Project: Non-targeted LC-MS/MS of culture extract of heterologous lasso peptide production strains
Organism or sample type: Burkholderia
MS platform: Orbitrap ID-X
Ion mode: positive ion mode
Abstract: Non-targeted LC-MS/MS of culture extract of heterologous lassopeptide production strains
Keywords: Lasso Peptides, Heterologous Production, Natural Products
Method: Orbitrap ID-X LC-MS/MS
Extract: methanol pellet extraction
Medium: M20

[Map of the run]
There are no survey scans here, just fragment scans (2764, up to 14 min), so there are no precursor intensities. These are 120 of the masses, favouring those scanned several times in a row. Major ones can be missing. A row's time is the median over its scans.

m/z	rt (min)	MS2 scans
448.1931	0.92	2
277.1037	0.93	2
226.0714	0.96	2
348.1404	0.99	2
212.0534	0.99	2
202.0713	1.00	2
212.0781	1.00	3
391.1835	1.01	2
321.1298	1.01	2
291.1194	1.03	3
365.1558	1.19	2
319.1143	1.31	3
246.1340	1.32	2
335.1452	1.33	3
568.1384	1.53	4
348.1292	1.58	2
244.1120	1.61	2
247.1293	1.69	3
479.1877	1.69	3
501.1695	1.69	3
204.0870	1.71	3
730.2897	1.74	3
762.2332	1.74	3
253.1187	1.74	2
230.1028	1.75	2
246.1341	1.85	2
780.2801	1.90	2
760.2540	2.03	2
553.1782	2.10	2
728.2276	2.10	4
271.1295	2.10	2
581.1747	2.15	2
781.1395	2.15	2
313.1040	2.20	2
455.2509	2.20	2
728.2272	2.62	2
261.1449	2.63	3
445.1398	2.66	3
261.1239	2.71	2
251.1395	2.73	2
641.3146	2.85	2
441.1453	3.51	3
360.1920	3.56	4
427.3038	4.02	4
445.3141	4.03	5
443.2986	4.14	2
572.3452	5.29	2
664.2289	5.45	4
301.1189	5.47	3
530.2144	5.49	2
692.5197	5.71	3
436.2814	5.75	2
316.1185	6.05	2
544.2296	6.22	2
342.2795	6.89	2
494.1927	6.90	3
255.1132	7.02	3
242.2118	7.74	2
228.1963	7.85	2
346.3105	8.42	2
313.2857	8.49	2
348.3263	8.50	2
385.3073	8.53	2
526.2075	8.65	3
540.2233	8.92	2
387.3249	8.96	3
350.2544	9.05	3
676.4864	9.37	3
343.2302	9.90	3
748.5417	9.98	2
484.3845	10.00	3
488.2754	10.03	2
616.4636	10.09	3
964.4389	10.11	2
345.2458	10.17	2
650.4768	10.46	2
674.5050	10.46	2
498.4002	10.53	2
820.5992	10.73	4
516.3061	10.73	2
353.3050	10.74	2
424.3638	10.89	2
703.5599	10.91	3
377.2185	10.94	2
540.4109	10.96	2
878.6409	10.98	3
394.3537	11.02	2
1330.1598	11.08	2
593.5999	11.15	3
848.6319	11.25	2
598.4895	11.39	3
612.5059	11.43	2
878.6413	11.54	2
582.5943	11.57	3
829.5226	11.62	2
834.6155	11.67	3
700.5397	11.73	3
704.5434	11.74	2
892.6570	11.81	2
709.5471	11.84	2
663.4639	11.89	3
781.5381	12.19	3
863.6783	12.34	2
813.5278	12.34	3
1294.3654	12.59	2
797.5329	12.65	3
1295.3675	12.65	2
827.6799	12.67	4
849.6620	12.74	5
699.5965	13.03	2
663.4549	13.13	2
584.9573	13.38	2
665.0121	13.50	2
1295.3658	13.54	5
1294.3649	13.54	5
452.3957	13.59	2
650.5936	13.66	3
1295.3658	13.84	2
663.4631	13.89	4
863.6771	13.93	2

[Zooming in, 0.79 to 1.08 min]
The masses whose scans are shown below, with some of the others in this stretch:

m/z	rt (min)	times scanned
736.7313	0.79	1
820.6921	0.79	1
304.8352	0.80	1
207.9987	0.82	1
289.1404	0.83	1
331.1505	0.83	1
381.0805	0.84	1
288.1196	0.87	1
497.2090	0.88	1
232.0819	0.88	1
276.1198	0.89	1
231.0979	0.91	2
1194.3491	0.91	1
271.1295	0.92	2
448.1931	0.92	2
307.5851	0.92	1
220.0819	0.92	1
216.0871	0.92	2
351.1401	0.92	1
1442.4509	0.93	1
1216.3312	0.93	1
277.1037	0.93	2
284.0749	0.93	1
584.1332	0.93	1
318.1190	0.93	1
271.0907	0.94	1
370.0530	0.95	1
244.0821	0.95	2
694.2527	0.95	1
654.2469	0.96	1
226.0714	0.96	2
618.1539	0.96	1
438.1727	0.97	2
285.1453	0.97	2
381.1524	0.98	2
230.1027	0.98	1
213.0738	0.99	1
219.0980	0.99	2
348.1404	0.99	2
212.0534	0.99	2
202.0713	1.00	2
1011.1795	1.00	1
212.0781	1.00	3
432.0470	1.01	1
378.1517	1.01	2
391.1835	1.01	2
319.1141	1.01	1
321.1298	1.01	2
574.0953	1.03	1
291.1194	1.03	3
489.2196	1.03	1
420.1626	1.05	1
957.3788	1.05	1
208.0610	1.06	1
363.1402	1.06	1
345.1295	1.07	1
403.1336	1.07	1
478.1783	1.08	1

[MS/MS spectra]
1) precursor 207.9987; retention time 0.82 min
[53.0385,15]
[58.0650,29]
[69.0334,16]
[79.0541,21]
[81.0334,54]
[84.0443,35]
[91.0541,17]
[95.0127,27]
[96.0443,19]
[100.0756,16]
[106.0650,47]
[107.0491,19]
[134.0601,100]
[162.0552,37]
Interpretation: Low-mass fragments fit 96.0443 C5H6NO+, 95.0127 C5H3O2+, 84.0443 C4H6NO+, 69.0334 C4H5O+, 53.0385 C4H5+.

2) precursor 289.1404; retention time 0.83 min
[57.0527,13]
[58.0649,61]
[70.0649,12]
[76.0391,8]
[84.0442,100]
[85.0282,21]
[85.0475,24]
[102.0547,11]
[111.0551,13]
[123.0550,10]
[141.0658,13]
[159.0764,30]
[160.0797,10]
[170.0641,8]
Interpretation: Low-mass fragments fit 159.0764 C6H11N2O3+, 141.0658 C6H9N2O2+, 111.0551 C5H7N2O+, 102.0547 C4H8NO2+, 85.0282 C4H5O2+, 84.0442 C4H6NO+, 76.0391 C2H6NO2+, 70.0649 C4H8N+, 58.0649 C3H8N+. Formula candidates: C12H21N2O6+, score 0.19.

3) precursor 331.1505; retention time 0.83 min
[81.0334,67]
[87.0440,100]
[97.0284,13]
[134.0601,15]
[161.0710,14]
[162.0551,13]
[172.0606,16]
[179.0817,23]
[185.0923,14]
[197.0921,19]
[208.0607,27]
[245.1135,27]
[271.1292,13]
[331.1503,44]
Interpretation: Ion formula probably C14H23N2O7+.
Fragment ions: 331.1503 precursor; 271.1292 C12H19N2O5+ loss of C2H4O2; 245.1135 C10H17N2O5+ loss of C4H6O2; 197.0921 C9H13N2O3+; 185.0923 C8H13N2O3+; 179.0817 C9H11N2O2+; 172.0606 C7H10NO4+; 162.0551 C9H8NO2+; 161.0710 C9H9N2O+; 134.0601 C8H8NO+; 97.0284 C5H5O2+; 87.0440 C4H7O2+; 81.0334 C5H5O+

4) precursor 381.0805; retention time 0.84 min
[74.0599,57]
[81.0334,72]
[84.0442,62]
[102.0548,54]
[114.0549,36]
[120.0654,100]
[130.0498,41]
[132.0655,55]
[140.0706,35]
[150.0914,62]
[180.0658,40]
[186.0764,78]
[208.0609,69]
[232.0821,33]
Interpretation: Low-mass fragments fit 150.0914 C9H12NO+, 140.0706 C7H10NO2+, 132.0655 C5H10NO3+, 130.0498 C5H8NO3+, 120.0654 C4H10NO3+, 114.0549 C5H8NO2+, 102.0548 C4H8NO2+, 84.0442 C4H6NO+, 81.0334 C5H5O+, 74.0599 C3H8NO+.

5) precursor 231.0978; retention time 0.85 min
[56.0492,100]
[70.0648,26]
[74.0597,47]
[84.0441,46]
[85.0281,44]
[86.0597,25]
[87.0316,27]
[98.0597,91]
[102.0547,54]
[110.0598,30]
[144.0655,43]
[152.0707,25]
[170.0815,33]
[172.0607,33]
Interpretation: Ion formula C9H15N2O5+; adduct and structure open. Class: Carboxylic acids and derivatives. A better scan would help confirm this.
Fragment ions: 172.0607 C7H10NO4+ loss of C2H5NO; 170.0815 C8H12NO3+ loss of CH3NO2; 152.0707 C8H10NO2+ loss of CH5NO3; 144.0655 C6H10NO3+ loss of C3H5NO2; 110.0598 C6H8NO+; 102.0547 C4H8NO2+; 98.0597 C5H8NO+; 86.0597 C4H8NO+; 85.0281 C4H5O2+; 84.0441 C4H6NO+; 74.0597 C3H8NO+; 70.0648 C4H8N+; 56.0492 C3H6N+

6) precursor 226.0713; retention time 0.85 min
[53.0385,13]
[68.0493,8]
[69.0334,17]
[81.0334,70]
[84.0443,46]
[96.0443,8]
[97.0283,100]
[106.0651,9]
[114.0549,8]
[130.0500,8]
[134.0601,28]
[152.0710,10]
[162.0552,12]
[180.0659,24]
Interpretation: Ion formula C10H12NO5+; adduct and structure open. Class: Carboxylic acids and derivatives.
Fragment ions: 180.0659 C9H10NO3+ loss of CH2O2; 162.0552 C9H8NO2+ loss of CH2O2 + H2O; 152.0710 C8H10NO2+ loss of C2H2O3; 134.0601 C8H8NO+ loss of C2H4O4; 130.0500 C5H8NO3+ loss of C5H4O2; 114.0549 C5H8NO2+; 106.0651 C7H8N+; 97.0283 C5H5O2+; 96.0443 C5H6NO+; 84.0443 C4H6NO+; 81.0334 C5H5O+; 69.0334 C4H5O+; 68.0493 C4H6N+; 53.0385 C4H5+

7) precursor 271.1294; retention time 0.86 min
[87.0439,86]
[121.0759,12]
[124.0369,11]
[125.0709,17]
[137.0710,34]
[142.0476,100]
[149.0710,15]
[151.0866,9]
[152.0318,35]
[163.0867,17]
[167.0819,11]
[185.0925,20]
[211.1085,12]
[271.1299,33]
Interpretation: Ion formula probably C12H19N2O5+. This spectrum alone may not be enough to confirm it.
Fragment ions: 271.1299 precursor; 211.1085 C10H15N2O3+ loss of C2H4O2; 185.0925 C8H13N2O3+ loss of C4H6O2; 167.0819 C8H11N2O2+; 163.0867 C9H11N2O+; 151.0866 C8H11N2O+; 149.0710 C8H9N2O+; 137.0710 C7H9N2O+; 125.0709 C6H9N2O+; 121.0759 C7H9N2+; 87.0439 C4H7O2+
Ranked candidates for C12H20N2O6 [M+H-H2O]+: 11% CC(=O)NC(CCC(=O)NC(C(=O)O)C(C)C)C(=O)O (in silico); 89% something else

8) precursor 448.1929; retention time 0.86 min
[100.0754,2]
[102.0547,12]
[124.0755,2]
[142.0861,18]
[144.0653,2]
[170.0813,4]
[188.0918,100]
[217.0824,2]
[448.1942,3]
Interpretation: Formula candidates: C18H30N3O10+, score 0.79. If right, neutral C18H29N3O10, [M+H]+. Assuming C18H30N3O10+: assigned ions: 188.0918 C8H14NO4+, 142.0861 C7H12NO2+, 102.0547 C4H8NO2+.

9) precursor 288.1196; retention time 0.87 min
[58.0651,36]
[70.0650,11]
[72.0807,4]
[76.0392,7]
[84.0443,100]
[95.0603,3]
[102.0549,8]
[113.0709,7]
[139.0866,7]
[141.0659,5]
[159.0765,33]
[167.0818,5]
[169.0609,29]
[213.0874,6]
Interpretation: C11H18N3O6+; most likely C11H17N3O6 as [M+H]+. No structure assigned.
Fragment ions: 213.0874 C9H13N2O4+ loss of C2H5NO2; 169.0609 C7H9N2O3+; 167.0818 C8H11N2O2+; 159.0765 C6H11N2O3+; 141.0659 C6H9N2O2+; 139.0866 C7H11N2O+; 113.0709 C5H9N2O+; 102.0549 C4H8NO2+; 84.0443 C4H6NO+; 76.0392 C2H6NO2+; 72.0807 C4H10N+; 70.0650 C4H8N+; 58.0651 C3H8N+

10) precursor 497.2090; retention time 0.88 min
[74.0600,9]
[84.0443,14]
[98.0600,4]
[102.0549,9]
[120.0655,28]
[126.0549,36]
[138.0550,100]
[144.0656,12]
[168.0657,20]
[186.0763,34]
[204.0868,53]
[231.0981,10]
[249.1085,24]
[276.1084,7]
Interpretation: Low-mass fragments fit 168.0657 C8H10NO3+, 144.0656 C6H10NO3+, 138.0550 C7H8NO2+, 126.0549 C6H8NO2+, 120.0655 C4H10NO3+, 102.0549 C4H8NO2+, 84.0443 C4H6NO+, 74.0600 C3H8NO+.

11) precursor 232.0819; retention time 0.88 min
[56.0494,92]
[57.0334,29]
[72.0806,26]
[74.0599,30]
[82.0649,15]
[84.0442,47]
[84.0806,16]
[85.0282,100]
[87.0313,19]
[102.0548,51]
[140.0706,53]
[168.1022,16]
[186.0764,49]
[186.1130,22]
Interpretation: Ion formula C9H14NO6+; adduct and structure open. Class: Carboxylic acids and derivatives.
Fragment ions: 186.0764 C8H12NO4+ loss of CH2O2; 140.0706 C7H10NO2+ loss of C2H4O4; 102.0548 C4H8NO2+; 85.0282 C4H5O2+; 84.0806 C5H10N+; 84.0442 C4H6NO+; 82.0649 C5H8N+; 74.0599 C3H8NO+; 72.0806 C4H10N+; 57.0334 C3H5O+; 56.0494 C3H6N+

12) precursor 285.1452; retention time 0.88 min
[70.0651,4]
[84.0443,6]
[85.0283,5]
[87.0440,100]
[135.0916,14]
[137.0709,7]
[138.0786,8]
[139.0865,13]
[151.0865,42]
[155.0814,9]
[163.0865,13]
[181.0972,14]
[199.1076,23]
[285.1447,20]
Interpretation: Best formula C13H20N2O5 as [M+H]+; not identified further.
Fragment ions: 285.1447 precursor; 199.1076 C9H15N2O3+ loss of C4H6O2; 181.0972 C9H13N2O2+; 163.0865 C9H11N2O+; 155.0814 C7H11N2O2+; 151.0865 C8H11N2O+; 139.0865 C7H11N2O+; 137.0709 C7H9N2O+; 135.0916 C8H11N2+; 87.0440 C4H7O2+; 85.0283 C4H5O2+; 84.0443 C4H6NO+

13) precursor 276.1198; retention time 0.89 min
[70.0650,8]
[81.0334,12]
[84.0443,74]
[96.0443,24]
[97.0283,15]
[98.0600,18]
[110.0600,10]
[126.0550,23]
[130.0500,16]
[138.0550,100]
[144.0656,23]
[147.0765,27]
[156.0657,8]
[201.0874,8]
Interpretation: Ion formula probably C10H18N3O6+.
Fragment ions: 201.0874 C8H13N2O4+ loss of C2H5NO2; 156.0657 C7H10NO3+; 147.0765 C5H11N2O3+; 144.0656 C6H10NO3+; 138.0550 C7H8NO2+; 130.0500 C5H8NO3+; 126.0550 C6H8NO2+; 110.0600 C6H8NO+; 98.0600 C5H8NO+; 97.0283 C5H5O2+; 96.0443 C5H6NO+; 84.0443 C4H6NO+; 81.0334 C5H5O+; 70.0650 C4H8N+

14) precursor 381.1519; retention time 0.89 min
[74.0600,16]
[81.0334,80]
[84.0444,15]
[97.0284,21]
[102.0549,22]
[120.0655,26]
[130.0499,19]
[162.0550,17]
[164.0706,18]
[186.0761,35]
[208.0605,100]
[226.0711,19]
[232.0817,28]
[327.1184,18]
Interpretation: Neutral losses: 3 H2O to 327.1184. Low-mass fragments fit 130.0499 C5H8NO3+, 120.0655 C4H10NO3+, 102.0549 C4H8NO2+, 97.0284 C5H5O2+, 84.0444 C4H6NO+, 81.0334 C5H5O+, 74.0600 C3H8NO+.

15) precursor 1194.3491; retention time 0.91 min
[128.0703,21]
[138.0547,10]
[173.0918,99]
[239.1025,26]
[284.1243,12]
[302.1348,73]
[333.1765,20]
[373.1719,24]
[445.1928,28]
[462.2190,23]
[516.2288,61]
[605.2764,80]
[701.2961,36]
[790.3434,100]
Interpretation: [M+H]+ of C41H65N9O28P2; a weak lead is CC(=O)NC1C(OP(=O)(O)OP(=O)(O)OCC2OC(n3ccc(=O)[nH]c3=O)C(O)C2O)OC(CO)C(O)C1OC(C)C(=O)NC(C)C(=O)NC(CCC(=O)NC(CCCC(N)C(=O)O)C(=O)NC(C)C(=O)NC(C)C(=O)O)C(=O)O or something close to it.
Fragment ions: 128.0703 C6H10NO2+
Ranked candidates for C41H65N9O28P2 [M+H]+: 41% CC(=O)NC1C(OP(=O)(O)OP(=O)(O)OCC2OC(n3ccc(=O)[nH]c3=O)C(O)C2O)OC(CO)C(O)C1OC(C)C(=O)NC(C)C(=O)NC(CCC(=O)NC(CCCC(N)C(=O)O)C(=O)NC(C)C(=O)NC(C)C(=O)O)C(=O)O; 7% CC(=O)NC1C(OP(=O)(O)OP(=O)(O)OCC2OC(n3ccc(=O)[nH]c3=O)C(O)C2O)OC(CO)C(O)C1OC(C)C(=O)NC(C)C(=O)NC(CCC(=O)O)C(=O)NC(CCCC(N)C(=O)O)C(=O)NC(C)C(=O)NC(C)C(=O)O; 3% CC(=O)NC1C(OP(=O)(O)OP(=O)(O)OCC2OC(n3ccc(=O)[nH]c3=O)C(O)C2O)OC(CO)C(O)C1OC(C)C(=O)NC(C)C(=O)NC(CCC(=O)NC(CCCC(N)C(=O)NC(C)C(=O)NC(C)C(=O)O)C(=O)O)C(=O)O; 49% something else

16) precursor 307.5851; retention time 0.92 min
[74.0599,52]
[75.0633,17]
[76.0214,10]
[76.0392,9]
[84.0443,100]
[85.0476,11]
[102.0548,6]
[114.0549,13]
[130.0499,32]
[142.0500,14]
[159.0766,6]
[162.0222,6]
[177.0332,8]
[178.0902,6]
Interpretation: Low-mass fragments fit 102.0548 C4H8NO2+, 84.0443 C4H6NO+, 76.0392 C2H6NO2+, 74.0599 C3H8NO+.

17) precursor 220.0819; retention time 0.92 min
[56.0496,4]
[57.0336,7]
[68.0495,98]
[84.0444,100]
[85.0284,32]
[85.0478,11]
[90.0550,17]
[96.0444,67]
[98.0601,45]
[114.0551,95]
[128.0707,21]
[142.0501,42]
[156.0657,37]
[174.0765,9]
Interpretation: C8H14NO6+; most likely C8H13NO6 as [M+H]+. No structure assigned. Class: Carboxylic acids and derivatives.
Fragment ions: 174.0765 C7H12NO4+ loss of CH2O2; 156.0657 C7H10NO3+ loss of CH2O2 + H2O; 142.0501 C6H8NO3+ loss of C2H6O3; 128.0707 C6H10NO2+ loss of C2H4O4; 114.0551 C5H8NO2+; 98.0601 C5H8NO+; 96.0444 C5H6NO+; 90.0550 C3H8NO2+; 85.0284 C4H5O2+; 84.0444 C4H6NO+; 68.0495 C4H6N+; 57.0336 C3H5O+
Ranked candidates for C8H13NO6 [M+H]+: 37% 2-[(2-methoxyacetyl)amino]pentanedioic acid, COCC(=O)NC(CCC(=O)O)C(=O)O; 63% something else

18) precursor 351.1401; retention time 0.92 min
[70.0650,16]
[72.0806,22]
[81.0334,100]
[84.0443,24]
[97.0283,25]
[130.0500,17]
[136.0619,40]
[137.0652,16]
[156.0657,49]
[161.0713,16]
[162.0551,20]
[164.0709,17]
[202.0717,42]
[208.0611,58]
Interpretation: Low-mass fragments fit 156.0657 C7H10NO3+, 130.0500 C5H8NO3+, 97.0283 C5H5O2+, 84.0443 C4H6NO+, 81.0334 C5H5O+, 72.0806 C4H10N+, 70.0650 C4H8N+.

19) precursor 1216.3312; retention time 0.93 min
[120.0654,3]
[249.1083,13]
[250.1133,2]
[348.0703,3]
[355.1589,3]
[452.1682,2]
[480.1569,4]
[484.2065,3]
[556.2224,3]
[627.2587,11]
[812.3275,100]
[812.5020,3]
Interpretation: Elutes with scan 15, and together they fit one molecule, C41H65N9O28P2, as [M+H]+ there and [M+Na]+ here. That would make the ion C41H65N9NaO28P2+.
Ranked candidates for C41H65N9O28P2 [M+Na]+: 46% CC(=O)NC1C(OP(=O)(O)OP(=O)(O)OCC2OC(n3ccc(=O)[nH]c3=O)C(O)C2O)OC(CO)C(O)C1OC(C)C(=O)NC(C)C(=O)NC(CCC(=O)NC(CCCC(N)C(=O)O)C(=O)NC(C)C(=O)NC(C)C(=O)O)C(=O)O; 54% something else

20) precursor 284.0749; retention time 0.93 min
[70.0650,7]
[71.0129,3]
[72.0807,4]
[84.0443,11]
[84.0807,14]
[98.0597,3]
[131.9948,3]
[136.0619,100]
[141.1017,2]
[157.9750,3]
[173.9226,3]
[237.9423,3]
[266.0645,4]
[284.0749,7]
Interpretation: Ion formula C10H15NNaO7+; adduct and structure open. This ion alone may not settle the call.

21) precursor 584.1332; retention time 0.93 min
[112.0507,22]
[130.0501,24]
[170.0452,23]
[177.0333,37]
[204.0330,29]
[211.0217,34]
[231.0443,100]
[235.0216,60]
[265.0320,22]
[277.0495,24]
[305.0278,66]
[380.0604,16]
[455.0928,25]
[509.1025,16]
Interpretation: Low-mass fragments fit 130.0501 C5H8NO3+, 112.0507 C4H6N3O+.

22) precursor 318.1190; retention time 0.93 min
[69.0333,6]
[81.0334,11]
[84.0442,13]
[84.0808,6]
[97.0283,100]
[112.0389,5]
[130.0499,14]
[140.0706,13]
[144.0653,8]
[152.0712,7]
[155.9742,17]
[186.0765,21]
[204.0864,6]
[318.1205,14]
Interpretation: Ion formula probably C13H20NO8+.
Fragment ions: 318.1205 precursor; 204.0864 C8H14NO5+; 186.0765 C8H12NO4+; 152.0712 C8H10NO2+; 144.0653 C6H10NO3+; 140.0706 C7H10NO2+; 130.0499 C5H8NO3+; 112.0389 C5H6NO2+; 97.0283 C5H5O2+; 84.0808 C5H10N+; 84.0442 C4H6NO+; 81.0334 C5H5O+; 69.0333 C4H5O+

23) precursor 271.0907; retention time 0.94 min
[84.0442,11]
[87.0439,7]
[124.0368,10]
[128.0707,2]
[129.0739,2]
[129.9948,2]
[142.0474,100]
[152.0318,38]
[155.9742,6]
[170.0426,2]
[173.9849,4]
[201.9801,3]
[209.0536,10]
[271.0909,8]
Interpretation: C9H16N2NaO6+; most likely C9H16N2O6 as [M+Na]+. No structure assigned. Class: Carboxylic acids and derivatives.
Fragment ions: 271.0909 precursor; 209.0536 C7H10N2NaO4+ loss of C2H6O2; 152.0318 C5H7NNaO3+; 142.0474 C4H9NNaO3+; 124.0368 C4H7NNaO2+; 87.0439 C4H7O2+; 84.0442 C4H6NO+
Ranked candidates for C9H16N2O6 [M+Na]+: 18% gamma-glutamylthreonine, CC(O)C(NC(=O)CCC(N)C(=O)O)C(=O)O; 4% Glu-Thr, CC(O)C(NC(=O)C(N)CCC(=O)O)C(=O)O; 78% something else

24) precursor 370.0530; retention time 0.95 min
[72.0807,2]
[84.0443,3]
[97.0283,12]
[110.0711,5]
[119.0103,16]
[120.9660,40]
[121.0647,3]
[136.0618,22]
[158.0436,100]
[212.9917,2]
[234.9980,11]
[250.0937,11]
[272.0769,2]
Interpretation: C10H14N5O7P, seen as [M+Na]+. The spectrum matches adenosine 5'-monophosphate, Nc1ncnc2c1ncn2C1OC(COP(=O)(O)O)C(O)C1O (MSI level 2). (Nucleosides, nucleotides, and analogues > Purine nucleotides).
Fragment ions: 158.0436 C5H5N5Na+; 136.0618 C5H6N5+ protonated adenine; 119.0103 C5H4NaO2+; 97.0283 C5H5O2+

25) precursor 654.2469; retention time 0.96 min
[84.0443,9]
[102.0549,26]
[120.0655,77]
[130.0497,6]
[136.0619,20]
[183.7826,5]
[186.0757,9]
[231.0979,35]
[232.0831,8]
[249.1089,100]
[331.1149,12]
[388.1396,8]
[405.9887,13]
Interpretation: C24H40N5O16+; most likely C12H18N2O8 as [2M+NH4]+. No structure assigned. Class: Carboxylic acids and derivatives. This ion alone may not settle the call.
Fragment ions: 331.1149 C13H19N2O8+; 249.1089 C9H17N2O6+; 232.0831 C10H10N5O2+; 231.0979 C9H15N2O5+; 186.0757 C8H12NO4+; 136.0619 C5H6N5+; 130.0497 C5H8NO3+; 120.0655 C4H10NO3+; 102.0549 C4H8NO2+; 84.0443 C4H6NO+

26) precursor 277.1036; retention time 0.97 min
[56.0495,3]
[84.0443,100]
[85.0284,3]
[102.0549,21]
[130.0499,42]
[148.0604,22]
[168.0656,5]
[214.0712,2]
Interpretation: Neutral formula C10H16N2O7 ([M+H]+); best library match .gamma.-Glutamyl-L-glutamic Acid, SMILES NC(CCC(=O)NC(CCC(=O)O)C(=O)O)C(=O)O. Belongs to Organic acids and derivatives / Carboxylic acids and derivatives.
Fragment ions: 214.0712 C9H12NO5+ loss of CH5NO2; 168.0656 C8H10NO3+; 148.0604 C5H10NO4+ (*NC(CCC(=O)O)C(=O)O); 130.0499 C5H8NO3+ (*C(=O)CCC(N)C(=O)O); 102.0549 C4H8NO2+ (*CCC(N)C(=O)O); 85.0284 C4H5O2+; 84.0443 C4H6NO+; 56.0495 C3H6N+

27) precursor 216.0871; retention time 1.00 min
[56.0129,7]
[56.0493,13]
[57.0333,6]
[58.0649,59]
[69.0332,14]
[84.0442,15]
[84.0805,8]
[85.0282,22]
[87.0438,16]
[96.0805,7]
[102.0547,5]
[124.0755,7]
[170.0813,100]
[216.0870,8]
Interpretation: Ion formula C9H14NO5+; adduct and structure open. Class: Carboxylic acids and derivatives.
Fragment ions: 216.0870 precursor; 170.0813 C8H12NO3+ loss of CH2O2; 124.0755 C7H10NO+ loss of C2H4O4; 102.0547 C4H8NO2+; 96.0805 C6H10N+; 87.0438 C4H7O2+; 85.0282 C4H5O2+; 84.0805 C5H10N+; 84.0442 C4H6NO+; 69.0332 C4H5O+; 58.0649 C3H8N+; 57.0333 C3H5O+; 56.0493 C3H6N+; 56.0129 C2H2NO+

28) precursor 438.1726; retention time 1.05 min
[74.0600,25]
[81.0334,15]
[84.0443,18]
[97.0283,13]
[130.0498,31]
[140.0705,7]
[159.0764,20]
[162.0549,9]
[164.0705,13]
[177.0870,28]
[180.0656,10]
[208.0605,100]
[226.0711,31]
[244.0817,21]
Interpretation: C16H28N3O11+; most likely C16H27N3O11 as [M+H]+. No structure assigned.
Fragment ions: 244.0817 C10H14NO6+; 226.0711 C10H12NO5+; 208.0605 C10H10NO4+; 180.0656 C9H10NO3+; 177.0870 C6H13N2O4+; 164.0705 C9H10NO2+; 162.0549 C9H8NO2+; 159.0764 C6H11N2O3+; 140.0705 C7H10NO2+; 130.0498 C5H8NO3+; 97.0283 C5H5O2+; 84.0443 C4H6NO+; 81.0334 C5H5O+; 74.0600 C3H8NO+

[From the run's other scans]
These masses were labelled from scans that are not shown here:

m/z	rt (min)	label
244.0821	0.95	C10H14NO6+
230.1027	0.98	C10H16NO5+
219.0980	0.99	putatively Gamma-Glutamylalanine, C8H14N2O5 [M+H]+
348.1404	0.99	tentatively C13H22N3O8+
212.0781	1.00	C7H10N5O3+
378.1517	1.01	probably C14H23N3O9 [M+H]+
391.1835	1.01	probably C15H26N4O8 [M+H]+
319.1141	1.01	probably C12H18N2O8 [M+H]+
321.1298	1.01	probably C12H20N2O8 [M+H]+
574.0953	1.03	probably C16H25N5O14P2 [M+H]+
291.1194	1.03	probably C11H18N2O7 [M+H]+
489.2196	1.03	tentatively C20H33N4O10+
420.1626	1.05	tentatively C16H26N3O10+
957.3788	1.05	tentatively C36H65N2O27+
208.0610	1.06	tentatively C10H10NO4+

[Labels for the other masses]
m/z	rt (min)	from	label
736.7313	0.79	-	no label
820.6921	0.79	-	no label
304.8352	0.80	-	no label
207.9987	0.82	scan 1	no label
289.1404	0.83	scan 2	no label
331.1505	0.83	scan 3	tentatively C14H23N2O7+
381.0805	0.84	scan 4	no label
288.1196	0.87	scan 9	probably C11H17N3O6 [M+H]+
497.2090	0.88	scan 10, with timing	probably [2M+H]+ of the molecule that gives 271.0907 (C9H16N2O6)
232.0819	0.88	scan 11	C9H14NO6+
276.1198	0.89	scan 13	tentatively C10H18N3O6+
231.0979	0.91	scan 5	probably C9H15N2O5+
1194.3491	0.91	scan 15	tentatively CC(=O)NC1C(OP(=O)(O)OP(=O)(O)OCC2OC(n3ccc(=O)[nH]c3=O)C(O)C2O)OC(CO)C(O)C1OC(C)C(=O)NC(C)C(=O)NC(CCC(=O)NC(CCCC(N)C(=O)O)C(=O)NC(C)C(=O)NC(C)C(=O)O)C(=O)O or an isomer, C41H65N9O28P2 [M+H]+
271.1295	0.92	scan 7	tentatively C12H19N2O5+
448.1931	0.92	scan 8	no label
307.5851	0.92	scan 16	no label
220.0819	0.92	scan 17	probably C8H13NO6 [M+H]+
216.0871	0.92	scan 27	C9H14NO5+
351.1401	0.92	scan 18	no label
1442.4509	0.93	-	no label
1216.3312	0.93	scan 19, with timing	probably [M+Na]+ of the molecule that gives 1194.3491 (C41H65N9O28P2)
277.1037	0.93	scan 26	putatively .gamma.-Glutamyl-L-glutamic Acid, C10H16N2O7 [M+H]+
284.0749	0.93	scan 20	probably C10H15NNaO7+
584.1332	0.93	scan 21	no label
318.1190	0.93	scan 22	tentatively C13H20NO8+
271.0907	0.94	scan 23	probably C9H16N2O6 [M+Na]+
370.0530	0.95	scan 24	putatively adenosine 5'-monophosphate, C10H14N5O7P [M+Na]+
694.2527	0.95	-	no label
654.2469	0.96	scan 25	probably C12H18N2O8 [2M+NH4]+
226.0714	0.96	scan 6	C10H12NO5+
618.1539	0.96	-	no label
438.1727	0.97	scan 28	probably C16H27N3O11 [M+H]+
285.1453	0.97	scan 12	probably C13H20N2O5 [M+H]+
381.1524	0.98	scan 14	no label
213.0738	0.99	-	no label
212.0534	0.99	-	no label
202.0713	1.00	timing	probably [M+H-NH3]+ of the molecule that gives 219.0980 (putatively Gamma-Glutamylalanine)
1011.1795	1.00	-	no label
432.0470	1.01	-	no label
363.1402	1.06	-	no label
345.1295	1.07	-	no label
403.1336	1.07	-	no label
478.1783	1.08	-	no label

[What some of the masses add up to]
- At 0.91 min, 2 masses probably come from one molecule, tentatively CC(=O)NC1C(OP(=O)(O)OP(=O)(O)OCC2OC(n3ccc(=O)[nH]c3=O)C(O)C2O)OC(CO)C(O)C1OC(C)C(=O)NC(C)C(=O)NC(CCC(=O)NC(CCCC(N)C(=O)O)C(=O)NC(C)C(=O)NC(C)C(=O)O)C(=O)O or an isomer (C41H65N9O28P2): 1194.3491 [M+H]+ and 1216.3312 [M+Na]+.
- At 0.94 min, 2 masses probably come from one molecule, C9H16N2O6: 271.0907 [M+Na]+ and 497.2090 [2M+H]+.
- At 0.99 min, 2 masses probably come from one molecule, putatively Gamma-Glutamylalanine (C8H14N2O5): 219.0980 [M+H]+ and 202.0713 [M+H-NH3]+.